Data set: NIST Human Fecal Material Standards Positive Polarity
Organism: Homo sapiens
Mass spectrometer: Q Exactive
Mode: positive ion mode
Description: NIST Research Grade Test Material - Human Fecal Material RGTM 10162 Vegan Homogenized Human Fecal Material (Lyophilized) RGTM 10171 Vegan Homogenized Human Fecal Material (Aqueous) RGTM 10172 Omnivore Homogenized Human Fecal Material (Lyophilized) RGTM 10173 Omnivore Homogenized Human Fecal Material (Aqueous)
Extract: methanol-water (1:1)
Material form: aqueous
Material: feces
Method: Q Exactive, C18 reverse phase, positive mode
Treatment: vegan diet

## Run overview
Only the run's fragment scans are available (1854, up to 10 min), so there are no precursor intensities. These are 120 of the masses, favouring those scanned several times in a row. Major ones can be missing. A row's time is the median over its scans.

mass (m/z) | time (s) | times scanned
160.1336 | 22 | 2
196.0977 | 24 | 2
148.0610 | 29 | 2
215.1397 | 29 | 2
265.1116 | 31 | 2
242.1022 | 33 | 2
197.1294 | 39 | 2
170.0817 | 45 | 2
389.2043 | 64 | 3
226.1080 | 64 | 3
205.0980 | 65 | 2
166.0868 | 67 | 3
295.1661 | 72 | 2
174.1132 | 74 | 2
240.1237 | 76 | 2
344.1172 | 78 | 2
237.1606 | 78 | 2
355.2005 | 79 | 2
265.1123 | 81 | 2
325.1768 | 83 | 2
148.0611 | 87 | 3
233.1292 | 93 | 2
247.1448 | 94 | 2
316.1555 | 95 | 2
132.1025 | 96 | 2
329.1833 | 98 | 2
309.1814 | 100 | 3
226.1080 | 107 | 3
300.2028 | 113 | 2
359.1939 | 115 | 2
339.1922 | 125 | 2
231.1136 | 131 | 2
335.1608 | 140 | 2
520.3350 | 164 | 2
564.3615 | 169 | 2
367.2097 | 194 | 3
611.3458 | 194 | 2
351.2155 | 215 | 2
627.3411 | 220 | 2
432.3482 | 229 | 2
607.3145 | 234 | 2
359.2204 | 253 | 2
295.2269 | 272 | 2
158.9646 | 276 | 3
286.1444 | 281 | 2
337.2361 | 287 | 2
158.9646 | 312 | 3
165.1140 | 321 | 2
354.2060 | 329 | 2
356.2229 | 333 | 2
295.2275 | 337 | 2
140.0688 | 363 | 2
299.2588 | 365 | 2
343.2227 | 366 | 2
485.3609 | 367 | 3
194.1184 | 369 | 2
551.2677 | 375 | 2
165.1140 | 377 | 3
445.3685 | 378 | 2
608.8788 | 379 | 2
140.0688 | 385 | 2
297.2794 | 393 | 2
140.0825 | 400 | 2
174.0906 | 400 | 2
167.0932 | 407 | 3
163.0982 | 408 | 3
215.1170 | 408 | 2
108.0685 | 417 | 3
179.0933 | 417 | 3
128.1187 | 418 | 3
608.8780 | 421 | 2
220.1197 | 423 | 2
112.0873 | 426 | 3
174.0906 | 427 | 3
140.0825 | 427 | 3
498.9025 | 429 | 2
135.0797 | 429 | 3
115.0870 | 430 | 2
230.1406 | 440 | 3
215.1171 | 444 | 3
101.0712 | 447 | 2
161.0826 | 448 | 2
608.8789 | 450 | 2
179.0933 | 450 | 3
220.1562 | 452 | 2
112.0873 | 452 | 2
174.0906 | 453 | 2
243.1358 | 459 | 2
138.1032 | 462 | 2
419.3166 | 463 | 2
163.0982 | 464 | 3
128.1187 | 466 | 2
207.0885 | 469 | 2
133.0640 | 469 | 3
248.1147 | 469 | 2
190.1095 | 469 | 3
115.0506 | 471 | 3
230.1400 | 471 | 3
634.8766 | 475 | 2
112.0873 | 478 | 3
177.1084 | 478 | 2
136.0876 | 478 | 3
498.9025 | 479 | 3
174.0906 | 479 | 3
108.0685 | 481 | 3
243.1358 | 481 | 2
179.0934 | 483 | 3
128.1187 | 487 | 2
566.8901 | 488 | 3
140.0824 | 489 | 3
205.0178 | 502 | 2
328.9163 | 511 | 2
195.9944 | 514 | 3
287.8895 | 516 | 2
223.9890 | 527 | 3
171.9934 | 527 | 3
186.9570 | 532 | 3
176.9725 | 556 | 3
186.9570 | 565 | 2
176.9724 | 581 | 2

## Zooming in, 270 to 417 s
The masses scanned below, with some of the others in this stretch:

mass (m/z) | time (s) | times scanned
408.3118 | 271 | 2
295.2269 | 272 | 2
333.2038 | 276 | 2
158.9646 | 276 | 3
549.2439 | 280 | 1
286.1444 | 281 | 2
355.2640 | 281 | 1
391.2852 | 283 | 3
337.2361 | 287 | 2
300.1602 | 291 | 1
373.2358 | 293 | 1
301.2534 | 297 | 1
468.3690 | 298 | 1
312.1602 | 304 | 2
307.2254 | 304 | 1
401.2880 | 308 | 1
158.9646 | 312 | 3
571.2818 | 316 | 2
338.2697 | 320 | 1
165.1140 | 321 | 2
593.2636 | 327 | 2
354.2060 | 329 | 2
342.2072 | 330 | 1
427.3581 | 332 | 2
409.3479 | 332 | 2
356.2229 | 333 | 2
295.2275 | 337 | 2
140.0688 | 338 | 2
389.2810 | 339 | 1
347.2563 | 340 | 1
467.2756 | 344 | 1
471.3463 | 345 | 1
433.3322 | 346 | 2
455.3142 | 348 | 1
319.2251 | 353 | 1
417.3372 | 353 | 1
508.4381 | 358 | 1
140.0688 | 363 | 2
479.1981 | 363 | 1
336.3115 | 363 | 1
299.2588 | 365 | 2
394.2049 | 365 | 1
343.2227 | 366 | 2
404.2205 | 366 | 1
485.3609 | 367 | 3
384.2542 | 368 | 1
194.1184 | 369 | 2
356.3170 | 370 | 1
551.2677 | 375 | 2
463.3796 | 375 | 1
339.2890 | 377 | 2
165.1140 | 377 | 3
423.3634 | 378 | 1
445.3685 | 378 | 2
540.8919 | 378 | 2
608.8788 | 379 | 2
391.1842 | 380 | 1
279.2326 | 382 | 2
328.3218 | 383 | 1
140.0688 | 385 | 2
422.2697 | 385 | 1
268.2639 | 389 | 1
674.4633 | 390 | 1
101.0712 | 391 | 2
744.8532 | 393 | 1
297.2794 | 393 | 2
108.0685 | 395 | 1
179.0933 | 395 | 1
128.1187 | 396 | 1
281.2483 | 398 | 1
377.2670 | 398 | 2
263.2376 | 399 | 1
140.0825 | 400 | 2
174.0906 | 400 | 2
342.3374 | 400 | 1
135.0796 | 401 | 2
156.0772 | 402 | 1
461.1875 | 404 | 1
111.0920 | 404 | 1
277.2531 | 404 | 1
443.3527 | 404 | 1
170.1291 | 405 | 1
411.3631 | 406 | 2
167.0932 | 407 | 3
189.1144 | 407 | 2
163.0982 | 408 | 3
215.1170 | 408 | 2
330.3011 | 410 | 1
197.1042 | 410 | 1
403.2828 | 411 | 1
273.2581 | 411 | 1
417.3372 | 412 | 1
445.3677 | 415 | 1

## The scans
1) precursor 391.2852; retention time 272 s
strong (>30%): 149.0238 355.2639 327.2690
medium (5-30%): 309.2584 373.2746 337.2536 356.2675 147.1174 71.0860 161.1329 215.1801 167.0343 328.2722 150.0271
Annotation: The ion is C24H39O4+. Confidence 1.00. Likely class: Steroids and steroid derivatives.
Peak formulas, by exact mass: m/z 71.0860 C5H11+; m/z 147.1174 C11H15+; m/z 149.0238 C8H5O3+; m/z 161.1329 C12H17+; m/z 167.0343 C8H7O4+; m/z 215.1801 C16H23+ (C8H16O4 lost); m/z 309.2584 C23H33+; m/z 327.2690 C23H35O+ (CH2O2 + H2O lost); m/z 337.2536 C24H33O+ (3 H2O lost); m/z 355.2639 C24H35O2+ (2 H2O lost); m/z 373.2746 C24H37O3+ (H2O lost)

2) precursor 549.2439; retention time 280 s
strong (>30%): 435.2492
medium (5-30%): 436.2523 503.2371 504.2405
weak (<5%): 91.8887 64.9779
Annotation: Ranked ion formulas (unconfirmed): C31H37N2O5S+, score 0.17. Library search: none.

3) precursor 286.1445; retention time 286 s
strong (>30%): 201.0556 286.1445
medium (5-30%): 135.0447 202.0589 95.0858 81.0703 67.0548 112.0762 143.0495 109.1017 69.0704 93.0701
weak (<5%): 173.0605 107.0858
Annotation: [M+H]+ of C17H19NO3. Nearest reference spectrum Piperine, c1cc2c(cc1C=CC=CC(=O)N1CCCCC1)OCO2; the fit is partial, so an isomer is as likely. Belongs to Alkaloids and derivatives.
Peak formulas, by exact mass: m/z 69.0704 C5H9+; m/z 112.0762 C6H10NO+ (C11H10O2 lost); m/z 135.0447 C8H7O2+ (C9H13NO lost); m/z 143.0495 C10H7O+ (C7H13NO2 lost); m/z 173.0605 C11H9O2+ (C6H11NO lost); m/z 201.0556 C12H9O3+ (C5H11N lost); m/z 286.1445 precursor

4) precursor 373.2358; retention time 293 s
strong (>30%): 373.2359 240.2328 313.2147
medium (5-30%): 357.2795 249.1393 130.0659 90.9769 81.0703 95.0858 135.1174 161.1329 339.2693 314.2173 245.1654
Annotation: Losses from the precursor: C2H4O2 to 313.2147. Low-mass fragments fit 161.1329 C12H17+, 135.1174 C10H15+, 130.0659 C9H8N+, 95.0858 C7H11+, 81.0703 C6H9+. Possible markers: 130.0659 (indole methylene). No confident formula. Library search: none.

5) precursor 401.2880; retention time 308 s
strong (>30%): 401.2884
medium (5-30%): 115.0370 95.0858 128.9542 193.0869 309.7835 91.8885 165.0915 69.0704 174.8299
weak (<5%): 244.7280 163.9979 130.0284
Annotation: Low-mass fragments fit 95.0858 C7H11+, 69.0704 C5H9+. No confident formula. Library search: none.

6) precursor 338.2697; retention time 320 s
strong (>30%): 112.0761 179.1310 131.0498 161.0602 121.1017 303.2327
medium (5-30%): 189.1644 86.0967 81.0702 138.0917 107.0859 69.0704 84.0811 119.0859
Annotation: Ion formula probably C20H36NO3+. Confidence 0.81.
Peak formulas, by exact mass: m/z 69.0704 C5H9+; m/z 81.0702 C6H9+; m/z 107.0859 C8H11+; m/z 119.0859 C9H11+; m/z 121.1017 C9H13+; m/z 131.0498 C9H7O+; m/z 161.0602 C10H9O2+; m/z 179.1310 C11H17NO+•; m/z 189.1644 C14H21+ (C6H15NO3 lost); m/z 303.2327 C20H31O2+ (H2O + NH3 lost)

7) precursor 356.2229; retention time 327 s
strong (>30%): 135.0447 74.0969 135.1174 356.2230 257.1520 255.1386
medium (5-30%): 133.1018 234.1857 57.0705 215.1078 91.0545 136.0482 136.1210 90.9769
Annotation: The ion is C22H30NO3+. Confidence 1.00. Likely class: Benzodioxoles.
Peak formulas, by exact mass: m/z 57.0705 C4H9+; m/z 74.0969 C4H12N+; m/z 91.0545 C7H7+; m/z 133.1018 C10H13+; m/z 135.0447 C8H7O2+; m/z 135.1174 C10H15+; m/z 215.1078 C14H15O2+ (C8H15NO lost); m/z 234.1857 C15H24NO+ (C7H6O2 lost); m/z 255.1386 C17H19O2+ (C5H11NO lost); m/z 356.2230 precursor

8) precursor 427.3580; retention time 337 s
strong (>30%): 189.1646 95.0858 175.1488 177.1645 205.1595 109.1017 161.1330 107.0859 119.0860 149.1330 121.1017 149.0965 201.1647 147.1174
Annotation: The ion is C29H47O2+. Confidence 1.00. Likely class: Prenol lipids.
Peak formulas, by exact mass: m/z 95.0858 C7H11+; m/z 107.0859 C8H11+; m/z 109.1017 C8H13+; m/z 119.0860 C9H11+; m/z 121.1017 C9H13+; m/z 147.1174 C11H15+; m/z 149.0965 C10H13O+; m/z 149.1330 C11H17+; m/z 161.1330 C12H17+; m/z 175.1488 C13H19+; m/z 177.1645 C13H21+; m/z 189.1646 C14H21+; m/z 201.1647 C15H21+; m/z 205.1595 C14H21O+

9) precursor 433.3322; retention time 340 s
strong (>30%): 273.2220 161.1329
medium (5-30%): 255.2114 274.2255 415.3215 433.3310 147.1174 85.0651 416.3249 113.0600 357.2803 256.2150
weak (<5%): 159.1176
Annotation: Likely formula C27H44O4 ([M+H]+, ion C27H45O4+). Confidence 0.96.
Peak formulas, by exact mass: m/z 85.0651 C5H9O+; m/z 113.0600 C6H9O2+; m/z 147.1174 C11H15+; m/z 159.1176 C12H15+; m/z 161.1329 C12H17+; m/z 255.2114 C19H27+ (C8H18O4 lost); m/z 273.2220 C19H29O+ (C8H16O3 lost); m/z 357.2803 C24H37O2+ (C3H8O2 lost); m/z 415.3215 C27H43O3+ (H2O lost); m/z 433.3310 precursor

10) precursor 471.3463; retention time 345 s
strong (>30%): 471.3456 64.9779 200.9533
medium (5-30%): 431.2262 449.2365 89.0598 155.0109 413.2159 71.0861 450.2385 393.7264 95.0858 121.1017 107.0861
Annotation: Low-mass fragments fit 121.1017 C9H13+, 107.0861 C8H11+, 95.0858 C7H11+, 89.0598 C4H9O2+, 71.0861 C5H11+. Possible markers: 89.0598 (polyethylene glycol unit). No confident formula. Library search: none.

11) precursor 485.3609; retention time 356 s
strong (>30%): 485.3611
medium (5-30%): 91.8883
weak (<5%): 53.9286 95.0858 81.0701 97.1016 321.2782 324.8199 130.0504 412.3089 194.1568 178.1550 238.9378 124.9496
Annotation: The ion is C29H50NaO4+. Another ion of the same compound would help confirm this.

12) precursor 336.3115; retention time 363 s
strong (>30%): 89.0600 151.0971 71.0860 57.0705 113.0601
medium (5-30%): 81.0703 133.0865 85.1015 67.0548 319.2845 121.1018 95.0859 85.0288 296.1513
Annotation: [M+NH4]+ of C18H38O4; probably Triethylene Glycol Monododecyl Ether, CCCCCCCCCCCCOCCOCCOCCO or a near isomer. Confidence 0.74. Likely class: Organooxygen compounds.
Peak formulas, by exact mass: m/z 57.0705 C4H9+; m/z 67.0548 C5H7+; m/z 71.0860 C5H11+; m/z 81.0703 C6H9+; m/z 85.0288 C4H5O2+; m/z 85.1015 C6H13+; m/z 95.0859 C7H11+; m/z 113.0601 C6H9O2+; m/z 121.1018 C9H13+; m/z 151.0971 C6H15O4+ (C12H27N lost); m/z 319.2845 C18H39O4+ (NH3 lost)

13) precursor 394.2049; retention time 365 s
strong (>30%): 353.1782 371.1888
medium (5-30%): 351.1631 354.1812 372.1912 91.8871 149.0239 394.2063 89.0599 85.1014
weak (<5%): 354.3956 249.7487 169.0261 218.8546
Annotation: Low-mass fragments fit 89.0599 C4H9O2+, 85.1014 C6H13+. No confident formula. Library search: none.

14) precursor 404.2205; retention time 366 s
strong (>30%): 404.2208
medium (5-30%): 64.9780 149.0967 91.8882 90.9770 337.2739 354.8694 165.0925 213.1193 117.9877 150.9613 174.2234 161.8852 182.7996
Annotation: The ion is C24H31NNaO3+. Another ion of the same compound would help confirm this. Some main peaks are unassigned, so the spectrum may be mixed.

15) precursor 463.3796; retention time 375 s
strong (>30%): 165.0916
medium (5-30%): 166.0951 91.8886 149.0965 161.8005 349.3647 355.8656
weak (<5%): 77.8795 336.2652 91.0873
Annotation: Ion formula probably C29H51O4+. Confidence 0.72. Likely class: Prenol lipids.
Peak formulas, by exact mass: m/z 149.0965 C10H13O+; m/z 165.0916 C10H13O2+
Candidates for C29H50O4 [M+H]+, with the chance of each: 0.37 Cc1c(C)c2c(c(C)c1O)CCC(C)(CCCC(C)CCCC(C)(O)CCCC(C)(C)O)O2; 0.06 CC1=C(C)C(=O)C(CCC(C)(O)CCCC(C)CCCC(C)CCCC(C)CO)=C(C)C1=O; 0.05 CC1=C(C)C(=O)C(CCC(C)(O)CCCC(C)CCCC(C)CCCC(C)(C)O)=C(C)C1=O; 0.05 Cc1c(C)c2c(c(C)c1O)CCC(C)(CCCC(C)CC(O)CC(C)CCCC(C)(C)O)O2; 0.47 none of these

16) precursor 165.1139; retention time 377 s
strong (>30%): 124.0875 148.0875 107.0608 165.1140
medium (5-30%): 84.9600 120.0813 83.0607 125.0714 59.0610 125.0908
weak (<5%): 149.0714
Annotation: The ion is C8H13N4+. Confidence 1.00.
Peak formulas, by exact mass: m/z 59.0610 C2H7N2+ (C6H6N2 lost); m/z 83.0607 C4H7N2+ (C4H6N2 lost); m/z 107.0608 C6H7N2+ (C2H6N2 lost); m/z 124.0875 C6H10N3+ (C2H3N lost); m/z 148.0875 C8H10N3+ (NH3 lost); m/z 165.1140 precursor

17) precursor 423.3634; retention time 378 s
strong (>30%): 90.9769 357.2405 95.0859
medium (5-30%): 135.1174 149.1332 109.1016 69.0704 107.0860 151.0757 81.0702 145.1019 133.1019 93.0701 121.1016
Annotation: Ion formula probably C30H47O+. Confidence 0.77.
Peak formulas, by exact mass: m/z 69.0704 C5H9+; m/z 81.0702 C6H9+; m/z 93.0701 C7H9+; m/z 95.0859 C7H11+; m/z 107.0860 C8H11+; m/z 109.1016 C8H13+; m/z 121.1016 C9H13+; m/z 133.1019 C10H13+; m/z 135.1174 C10H15+; m/z 145.1019 C11H13+; m/z 149.1332 C11H17+

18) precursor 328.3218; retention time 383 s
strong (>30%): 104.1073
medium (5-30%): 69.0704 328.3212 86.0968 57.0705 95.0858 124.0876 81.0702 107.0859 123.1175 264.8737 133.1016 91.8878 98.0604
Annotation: The ion is C20H42NO2+. Confidence 0.99.
Peak formulas, by exact mass: m/z 57.0705 C4H9+; m/z 69.0704 C5H9+; m/z 81.0702 C6H9+; m/z 86.0968 C5H12N+; m/z 95.0858 C7H11+; m/z 98.0604 C5H8NO+; m/z 104.1073 C5H14NO+; m/z 107.0859 C8H11+; m/z 123.1175 C9H15+; m/z 133.1016 C10H13+; m/z 328.3212 precursor

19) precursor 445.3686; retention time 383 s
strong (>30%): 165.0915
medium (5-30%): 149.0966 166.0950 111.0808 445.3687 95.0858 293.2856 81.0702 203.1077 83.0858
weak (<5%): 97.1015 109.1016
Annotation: Likely formula C29H48O3 ([M+H]+, ion C29H49O3+). Confidence 0.79. Likely class: Prenol lipids.
Peak formulas, by exact mass: m/z 81.0702 C6H9+; m/z 83.0858 C6H11+; m/z 95.0858 C7H11+; m/z 97.1015 C7H13+; m/z 109.1016 C8H13+; m/z 111.0808 C7H11O+; m/z 149.0966 C10H13O+; m/z 165.0915 C10H13O2+; m/z 203.1077 C13H15O2+; m/z 293.2856 C20H37O+ (C9H12O2 lost); m/z 445.3687 precursor
Candidates for C29H48O3 [M+H]+, with the chance of each: 0.06 Cc1c(C)c2c(c(C)c1O)CC(=O)C(C)(CCCC(C)CCCC(C)CCCC(C)C)O2; 0.03 Cc1c(C)c2c(c(C)c1O)CCC(C)(CCCC(C)CCCC(C)CCCC(C)C=O)O2 (in silico); 0.03 Cc1c(C)c2c(c(C)c1O)CCC(C)(C(=O)CCC(C)CCCC(C)CCCC(C)C)O2 (in silico); 0.88 none of these

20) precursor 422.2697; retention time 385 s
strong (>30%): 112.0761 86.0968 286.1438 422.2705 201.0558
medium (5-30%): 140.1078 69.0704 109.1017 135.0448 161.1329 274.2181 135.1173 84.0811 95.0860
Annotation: Likely formula C27H35NO3 ([M+H]+, ion C27H36NO3+). Confidence 0.77.
Peak formulas, by exact mass: m/z 69.0704 C5H9+; m/z 84.0811 C5H10N+; m/z 86.0968 C5H12N+; m/z 95.0860 C7H11+; m/z 109.1017 C8H13+; m/z 112.0761 C6H10NO+; m/z 135.0448 C8H7O2+; m/z 135.1173 C10H15+; m/z 140.1078 C8H14NO+; m/z 161.1329 C12H17+; m/z 201.0558 C12H9O3+; m/z 274.2181 C18H28NO+ (C9H8O2 lost); m/z 422.2705 precursor
Candidates for C27H35NO3 [M+H]+, with the chance of each: 0.10 CC(C)=CCCC1=CCC(C=Cc2ccc3c(c2)OCO3)C(C(=O)N2CCCCC2)C1 (in silico); 0.90 none of these

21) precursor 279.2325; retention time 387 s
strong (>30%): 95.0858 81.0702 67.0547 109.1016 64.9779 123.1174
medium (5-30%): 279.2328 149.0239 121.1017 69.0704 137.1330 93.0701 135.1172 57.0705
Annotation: The ion is C18H31O2+. Confidence 1.00. Likely class: Fatty Acyls.
Peak formulas, by exact mass: m/z 57.0705 C4H9+; m/z 67.0547 C5H7+; m/z 69.0704 C5H9+; m/z 81.0702 C6H9+ (C12H22O2 lost); m/z 93.0701 C7H9+ (C11H22O2 lost); m/z 95.0858 C7H11+ (C11H20O2 lost); m/z 109.1016 C8H13+ (C10H18O2 lost); m/z 121.1017 C9H13+ (C9H18O2 lost); m/z 123.1174 C9H15+ (C9H16O2 lost); m/z 135.1172 C10H15+ (C8H16O2 lost); m/z 137.1330 C10H17+ (C8H14O2 lost); m/z 279.2328 precursor

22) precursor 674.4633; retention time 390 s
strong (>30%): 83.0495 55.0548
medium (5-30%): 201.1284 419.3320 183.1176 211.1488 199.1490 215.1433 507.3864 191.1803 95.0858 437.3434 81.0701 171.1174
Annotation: Likely formula C39H60O8 ([M+NH4]+, ion C39H64NO8+). Confidence 0.95.
Peak formulas, by exact mass: m/z 55.0548 C4H7+; m/z 81.0701 C6H9+; m/z 83.0495 C5H7O+; m/z 95.0858 C7H11+; m/z 171.1174 C13H15+; m/z 183.1176 C14H15+; m/z 191.1803 C14H23+; m/z 199.1490 C15H19+; m/z 201.1284 C14H17O+; m/z 211.1488 C16H19+; m/z 215.1433 C15H19O+; m/z 419.3320 C30H43O+; m/z 437.3434 C30H45O2+; m/z 507.3864 C34H51O3+ (C5H13NO5 lost)
Candidates for C39H60O8 [M+NH4]+, with the chance of each: 0.06 CC=CC(=O)OCC12C(O)CC3(C)C(=CCC4C5(C)CCC(O)C(C)(COC(=O)C(C)=CC)C5CCC43C)C1CC(C)(C)C(O)C2O; 0.05 CC=C(C)C(=O)OC1C(O)C(C)(C)CC2C3=CCC4C5(C)CCC(O)C(C)(C)C5CCC4(C)C3(C)CC(OC(C)=O)C21COC(C)=O; 0.05 CC=C(C)C(=O)OC1C(OC(C)=O)C2(CO)C(OC(C)=O)CC3(C)C(=CCC4C5(C)CCC(O)C(C)(C)C5CCC43C)C2CC1(C)C (in silico); 0.03 CC=C(C)C(=O)OC1C(OC(=O)C(C)=CC)C2(CO)C(CC1(C)C)C1=CCC3C4(C)CCC(O)C(C)C4CCC3(C)C1(C)C(O)C2O; 0.81 none of these

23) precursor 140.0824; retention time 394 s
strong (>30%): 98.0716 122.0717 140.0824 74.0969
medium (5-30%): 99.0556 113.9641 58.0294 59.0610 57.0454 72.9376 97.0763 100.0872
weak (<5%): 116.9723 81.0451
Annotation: Likely formula C6H9N3O ([M+H]+, ion C6H10N3O+). Confidence 0.90.
Peak formulas, by exact mass: m/z 57.0454 C2H5N2+ (C4H5NO lost); m/z 58.0294 C2H4NO+ (C4H6N2 lost); m/z 59.0610 C2H7N2+ (C4H3NO lost); m/z 81.0451 C4H5N2+ (C2H5NO lost); m/z 97.0763 C5H9N2+ (HNCO lost); m/z 98.0716 C4H8N3+ (C2H2O lost); m/z 99.0556 C4H7N2O+ (C2H3N lost); m/z 122.0717 C6H8N3+ (H2O lost); m/z 140.0824 precursor

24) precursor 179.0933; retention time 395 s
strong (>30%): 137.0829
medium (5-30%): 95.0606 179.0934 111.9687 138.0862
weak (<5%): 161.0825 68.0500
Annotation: The ion is C8H11N4O+. Confidence 0.96.
Peak formulas, by exact mass: m/z 68.0500 C4H6N+ (C4H5N3O lost); m/z 95.0606 C5H7N2+ (C3H4N2O lost); m/z 137.0829 C6H9N4+ (C2H2O lost); m/z 161.0825 C8H9N4+ (H2O lost); m/z 179.0934 precursor

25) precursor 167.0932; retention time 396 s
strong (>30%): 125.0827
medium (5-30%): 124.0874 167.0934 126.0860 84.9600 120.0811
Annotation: The ion is C7H11N4O+. Confidence 0.98. Likely class: Organonitrogen compounds.
Peak formulas, by exact mass: m/z 124.0874 C6H10N3+ (HNCO lost); m/z 125.0827 C5H9N4+ (C2H2O lost); m/z 167.0934 precursor

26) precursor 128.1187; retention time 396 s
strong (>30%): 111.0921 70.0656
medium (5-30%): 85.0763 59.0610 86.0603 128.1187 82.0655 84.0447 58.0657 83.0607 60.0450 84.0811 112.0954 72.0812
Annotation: The ion is C6H14N3+. Confidence 1.00.
Peak formulas, by exact mass: m/z 58.0657 C3H8N+ (C3H6N2 lost); m/z 59.0610 C2H7N2+ (C4H7N lost); m/z 70.0656 C4H8N+ (C2H6N2 lost); m/z 72.0812 C4H10N+ (C2H4N2 lost); m/z 82.0655 C5H8N+ (CH6N2 lost); m/z 83.0607 C4H7N2+ (C2H7N lost); m/z 84.0811 C5H10N+ (CH4N2 lost); m/z 85.0763 C4H9N2+ (C2H5N lost); m/z 111.0921 C6H11N2+ (NH3 lost); m/z 128.1187 precursor
Candidates for C6H13N3 [M+H]+, with the chance of each: 0.10 2-(2-methyl-4,5-dihydroimidazol-1-yl)ethanamine, CC1=NCCN1CCN; 0.90 none of these

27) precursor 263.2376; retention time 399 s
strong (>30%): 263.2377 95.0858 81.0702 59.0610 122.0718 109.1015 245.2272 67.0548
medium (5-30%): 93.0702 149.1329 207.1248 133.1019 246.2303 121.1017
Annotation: The ion is C18H31O+. Confidence 1.00.
Peak formulas, by exact mass: m/z 67.0548 C5H7+ (C13H24O lost); m/z 81.0702 C6H9+ (C12H22O lost); m/z 93.0702 C7H9+ (C11H22O lost); m/z 95.0858 C7H11+ (C11H20O lost); m/z 109.1015 C8H13+ (C10H18O lost); m/z 121.1017 C9H13+ (C9H18O lost); m/z 133.1019 C10H13+ (C8H18O lost); m/z 149.1329 C11H17+ (C7H14O lost); m/z 245.2272 C18H29+ (H2O lost); m/z 263.2377 precursor

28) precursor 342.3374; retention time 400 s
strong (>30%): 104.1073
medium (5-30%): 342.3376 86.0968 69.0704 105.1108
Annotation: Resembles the [M+H]+ spectrum of Palmitoylethanolamide (CCCCCCCCCCCCCCCC(=O)NCCO, m/z 300.2897); the precursor differs by +C3H6. Formula C21H43NO2, [M+H]+. The link is tentative.
Peak formulas, by exact mass: m/z 69.0704 C5H9+; m/z 86.0968 C5H12N+; m/z 104.1073 C5H14NO+; m/z 342.3376 precursor

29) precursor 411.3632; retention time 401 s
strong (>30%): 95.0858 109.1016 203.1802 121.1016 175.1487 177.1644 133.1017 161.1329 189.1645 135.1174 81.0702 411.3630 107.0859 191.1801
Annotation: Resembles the [M+H-H2O]+ spectrum of Beta-Boswellic acid (CC1CCC2(C)CCC3(C)C(=CCC4C5(C)CCC(O)C(C)(C(=O)O)C5CCC43C)C2C1C, m/z 439.3571); the precursor differs by -CO. Ion formula C29H47O+. The link is tentative.
Peak formulas, by exact mass: m/z 81.0702 C6H9+; m/z 95.0858 C7H11+; m/z 107.0859 C8H11+; m/z 109.1016 C8H13+; m/z 121.1016 C9H13+; m/z 133.1017 C10H13+; m/z 135.1174 C10H15+; m/z 161.1329 C12H17+; m/z 175.1487 C13H19+; m/z 177.1644 C13H21+; m/z 189.1645 C14H21+; m/z 191.1801 C14H23+; m/z 203.1802 C15H23+; m/z 411.3630 precursor

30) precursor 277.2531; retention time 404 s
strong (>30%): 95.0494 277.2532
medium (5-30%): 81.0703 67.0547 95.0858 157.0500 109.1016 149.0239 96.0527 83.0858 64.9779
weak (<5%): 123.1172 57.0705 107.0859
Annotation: The ion is C19H33O+. Confidence 1.00.
Peak formulas, by exact mass: m/z 57.0705 C4H9+; m/z 67.0547 C5H7+; m/z 81.0703 C6H9+ (C13H24O lost); m/z 83.0858 C6H11+ (C13H22O lost); m/z 95.0494 C6H7O+ (C13H26 lost); m/z 95.0858 C7H11+ (C12H22O lost); m/z 107.0859 C8H11+ (C11H22O lost); m/z 109.1016 C8H13+ (C11H20O lost); m/z 123.1172 C9H15+ (C10H18O lost); m/z 277.2532 precursor
Candidates, with the chance of each: 0.08 1-(furan-2-yl)pentadecan-1-ol, CCCCCCCCCCCCCCC(O)c1ccco1 as [M+H-H2O]+; 0.06 2-[(E)-pentadec-1-enyl]furan, CCCCCCCCCCCCCC=Cc1ccco1 as [M+H]+; 0.86 none of these

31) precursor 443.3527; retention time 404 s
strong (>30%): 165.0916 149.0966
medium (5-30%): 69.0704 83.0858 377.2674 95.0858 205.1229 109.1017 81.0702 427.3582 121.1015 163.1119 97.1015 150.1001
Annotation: The ion is C29H47O3+. Confidence 0.99. Likely class: Prenol lipids.
Peak formulas, by exact mass: m/z 69.0704 C5H9+; m/z 81.0702 C6H9+; m/z 83.0858 C6H11+; m/z 95.0858 C7H11+; m/z 97.1015 C7H13+; m/z 109.1017 C8H13+; m/z 121.1015 C9H13+; m/z 149.0966 C10H13O+; m/z 163.1119 C11H15O+; m/z 165.0916 C10H13O2+; m/z 205.1229 C13H17O2+

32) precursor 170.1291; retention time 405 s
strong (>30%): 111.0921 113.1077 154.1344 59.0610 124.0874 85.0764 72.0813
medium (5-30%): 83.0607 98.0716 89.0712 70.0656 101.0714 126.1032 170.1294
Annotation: The ion is C8H16N3O+. Confidence 0.95.
Peak formulas, by exact mass: m/z 59.0610 C2H7N2+ (C6H9NO lost); m/z 70.0656 C4H8N+ (C4H8N2O lost); m/z 72.0813 C4H10N+ (C4H6N2O lost); m/z 83.0607 C4H7N2+ (C4H9NO lost); m/z 85.0764 C4H9N2+ (C4H7NO lost); m/z 89.0712 C3H9N2O+ (C5H7N lost); m/z 98.0716 C4H8N3+ (C4H8O lost); m/z 101.0714 C4H9N2O+ (C4H7N lost); m/z 111.0921 C6H11N2+ (C2H5NO lost); m/z 113.1077 C6H13N2+ (C2H3NO lost); m/z 124.0874 C6H10N3+ (C2H6O lost); m/z 126.1032 C6H12N3+ (C2H4O lost); m/z 170.1294 precursor

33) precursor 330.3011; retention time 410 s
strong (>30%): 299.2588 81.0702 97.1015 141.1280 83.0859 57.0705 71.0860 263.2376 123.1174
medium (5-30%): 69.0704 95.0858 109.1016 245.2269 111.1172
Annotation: The ion is C19H40NO3+. Confidence 1.00.
Peak formulas, by exact mass: m/z 57.0705 C4H9+; m/z 69.0704 C5H9+; m/z 71.0860 C5H11+; m/z 81.0702 C6H9+; m/z 83.0859 C6H11+; m/z 95.0858 C7H11+; m/z 97.1015 C7H13+; m/z 109.1016 C8H13+; m/z 111.1172 C8H15+; m/z 123.1174 C9H15+; m/z 141.1280 C9H17O+ (C10H23NO2 lost); m/z 245.2269 C18H29+; m/z 263.2376 C18H31O+; m/z 299.2588 C18H35O3+ (CH5N lost)

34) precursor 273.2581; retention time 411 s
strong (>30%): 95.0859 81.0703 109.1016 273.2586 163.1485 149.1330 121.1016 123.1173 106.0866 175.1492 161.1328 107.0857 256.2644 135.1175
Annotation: Low-mass fragments fit 163.1485 C12H19+, 161.1328 C12H17+, 149.1330 C11H17+, 135.1175 C10H15+, 123.1173 C9H15+, 121.1016 C9H13+, 109.1016 C8H13+, 107.0857 C8H11+, 95.0859 C7H11+, 81.0703 C6H9+. No confident formula. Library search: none.

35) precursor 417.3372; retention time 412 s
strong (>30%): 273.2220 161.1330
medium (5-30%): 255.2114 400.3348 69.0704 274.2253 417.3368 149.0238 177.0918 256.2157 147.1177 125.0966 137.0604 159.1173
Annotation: [M+H]+ of C27H44O3. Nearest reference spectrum Tigogenin, CC1CCC2(OC1)OC1CC3C4CCC5CC(O)CCC5(C)C4CCC3(C)C1C2C; the fit is partial, so an isomer is as likely. Belongs to Lipids and lipid-like molecules / Prenol lipids.
Peak formulas, by exact mass: m/z 69.0704 C5H9+; m/z 125.0966 C8H13O+; m/z 147.1177 C11H15+; m/z 159.1173 C12H15+; m/z 161.1330 C12H17+; m/z 255.2114 C19H27+ (C8H18O3 lost); m/z 273.2220 C19H29O+ (C8H16O2 lost); m/z 417.3368 precursor

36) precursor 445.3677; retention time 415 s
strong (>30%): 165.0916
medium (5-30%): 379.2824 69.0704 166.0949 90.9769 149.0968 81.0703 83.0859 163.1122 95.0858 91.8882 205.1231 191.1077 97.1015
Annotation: Likely formula C29H48O3 ([M+H]+, ion C29H49O3+). Confidence 0.74. Likely class: Prenol lipids.
Peak formulas, by exact mass: m/z 69.0704 C5H9+; m/z 81.0703 C6H9+; m/z 83.0859 C6H11+; m/z 95.0858 C7H11+; m/z 97.1015 C7H13+; m/z 149.0968 C10H13O+; m/z 163.1122 C11H15O+; m/z 165.0916 C10H13O2+; m/z 191.1077 C12H15O2+; m/z 205.1231 C13H17O2+
Candidates for C29H48O3 [M+H]+, with the chance of each: 0.06 Cc1c(C)c2c(c(C)c1O)CC(=O)C(C)(CCCC(C)CCCC(C)CCCC(C)C)O2; 0.03 Cc1c(C)c2c(c(C)c1O)CCC(C)(CCCC(C)CCCC(C)CCCC(C)C=O)O2 (in silico); 0.03 Cc1c(C)c2c(c(C)c1O)CCC(C)(C(=O)CCC(C)CCCC(C)CCCC(C)C)O2 (in silico); 0.88 none of these

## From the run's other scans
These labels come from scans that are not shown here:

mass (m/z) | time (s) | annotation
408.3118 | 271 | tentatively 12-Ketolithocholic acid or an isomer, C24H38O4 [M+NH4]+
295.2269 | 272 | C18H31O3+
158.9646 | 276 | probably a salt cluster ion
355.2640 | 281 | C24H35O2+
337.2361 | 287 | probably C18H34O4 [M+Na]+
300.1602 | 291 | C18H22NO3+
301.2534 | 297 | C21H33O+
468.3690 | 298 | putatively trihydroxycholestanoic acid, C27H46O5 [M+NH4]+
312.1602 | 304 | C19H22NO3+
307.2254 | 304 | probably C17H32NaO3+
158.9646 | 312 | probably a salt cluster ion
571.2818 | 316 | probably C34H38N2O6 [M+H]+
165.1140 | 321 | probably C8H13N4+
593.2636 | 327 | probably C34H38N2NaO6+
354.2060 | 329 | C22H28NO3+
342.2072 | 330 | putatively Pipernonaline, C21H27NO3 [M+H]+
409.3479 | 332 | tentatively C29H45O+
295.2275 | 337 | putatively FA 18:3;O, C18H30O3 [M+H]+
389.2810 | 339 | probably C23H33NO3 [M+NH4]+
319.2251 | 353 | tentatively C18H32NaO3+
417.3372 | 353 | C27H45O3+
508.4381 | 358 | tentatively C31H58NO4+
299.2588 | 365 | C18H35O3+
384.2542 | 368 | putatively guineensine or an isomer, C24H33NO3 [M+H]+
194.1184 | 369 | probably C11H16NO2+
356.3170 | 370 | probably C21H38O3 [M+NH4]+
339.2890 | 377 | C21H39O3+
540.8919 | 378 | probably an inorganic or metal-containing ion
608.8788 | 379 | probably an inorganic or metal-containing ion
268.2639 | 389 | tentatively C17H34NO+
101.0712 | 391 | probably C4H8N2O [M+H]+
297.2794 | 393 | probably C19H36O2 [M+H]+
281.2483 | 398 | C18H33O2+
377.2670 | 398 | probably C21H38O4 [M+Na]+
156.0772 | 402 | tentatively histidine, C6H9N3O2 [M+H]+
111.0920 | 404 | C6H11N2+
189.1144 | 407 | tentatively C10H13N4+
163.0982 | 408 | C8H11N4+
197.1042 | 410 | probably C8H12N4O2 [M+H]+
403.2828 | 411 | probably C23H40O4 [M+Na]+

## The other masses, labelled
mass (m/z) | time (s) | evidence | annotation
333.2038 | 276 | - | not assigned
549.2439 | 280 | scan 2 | not assigned
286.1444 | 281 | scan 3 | tentatively Piperine or an isomer, C17H19NO3 [M+H]+
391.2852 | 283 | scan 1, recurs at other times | C24H39O4+ (perhaps background, or a peak's tail)
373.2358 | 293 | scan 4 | not assigned
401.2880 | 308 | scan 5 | not assigned
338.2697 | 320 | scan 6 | tentatively C20H36NO3+
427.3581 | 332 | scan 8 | C29H47O2+
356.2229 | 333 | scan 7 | C22H30NO3+
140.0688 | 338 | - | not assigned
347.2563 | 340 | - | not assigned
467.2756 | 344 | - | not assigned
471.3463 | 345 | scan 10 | not assigned
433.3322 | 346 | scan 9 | probably C27H44O4 [M+H]+
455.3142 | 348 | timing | probably [M+Na]+ of the molecule that gives 433.3322 (C27H44O4)
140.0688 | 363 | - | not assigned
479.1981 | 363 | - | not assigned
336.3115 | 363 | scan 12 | likely Triethylene Glycol Monododecyl Ether or an isomer, C18H38O4 [M+NH4]+, usually a lab contaminant
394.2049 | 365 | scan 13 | not assigned
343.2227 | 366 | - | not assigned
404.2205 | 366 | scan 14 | probably C24H31NNaO3+ (the spectrum may be mixed)
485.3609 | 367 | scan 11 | probably C29H50NaO4+
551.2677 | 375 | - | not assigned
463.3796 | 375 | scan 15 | tentatively C29H51O4+
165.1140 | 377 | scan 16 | C8H13N4+
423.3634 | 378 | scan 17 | tentatively C30H47O+
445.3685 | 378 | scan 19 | probably C29H48O3 [M+H]+
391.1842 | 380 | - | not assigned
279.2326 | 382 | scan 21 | C18H31O2+
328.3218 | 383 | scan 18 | C20H42NO2+
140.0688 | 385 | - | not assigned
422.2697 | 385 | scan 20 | probably C27H35NO3 [M+H]+
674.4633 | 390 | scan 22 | probably C39H60O8 [M+NH4]+
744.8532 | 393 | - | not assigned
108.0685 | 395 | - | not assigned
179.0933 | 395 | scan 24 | C8H11N4O+
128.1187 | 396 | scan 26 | C6H14N3+
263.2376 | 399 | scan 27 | C18H31O+
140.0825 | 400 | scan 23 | probably C6H9N3O [M+H]+
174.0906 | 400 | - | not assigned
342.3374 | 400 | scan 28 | probably C21H43NO2 [M+H]+
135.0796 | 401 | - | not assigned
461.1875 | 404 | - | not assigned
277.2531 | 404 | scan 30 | C19H33O+
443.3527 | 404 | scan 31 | C29H47O3+
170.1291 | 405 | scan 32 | C8H16N3O+
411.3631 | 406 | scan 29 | C29H47O+
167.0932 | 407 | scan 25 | C7H11N4O+
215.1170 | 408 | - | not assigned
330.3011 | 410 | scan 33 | C19H40NO3+
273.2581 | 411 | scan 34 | not assigned
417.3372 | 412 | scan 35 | tentatively Tigogenin or an isomer, C27H44O3 [M+H]+
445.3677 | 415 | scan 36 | probably C29H48O3 [M+H]+

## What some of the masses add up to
- At 346 s, 2 masses probably come from one molecule, C27H44O4: 433.3322 [M+H]+ and 455.3142 [M+Na]+.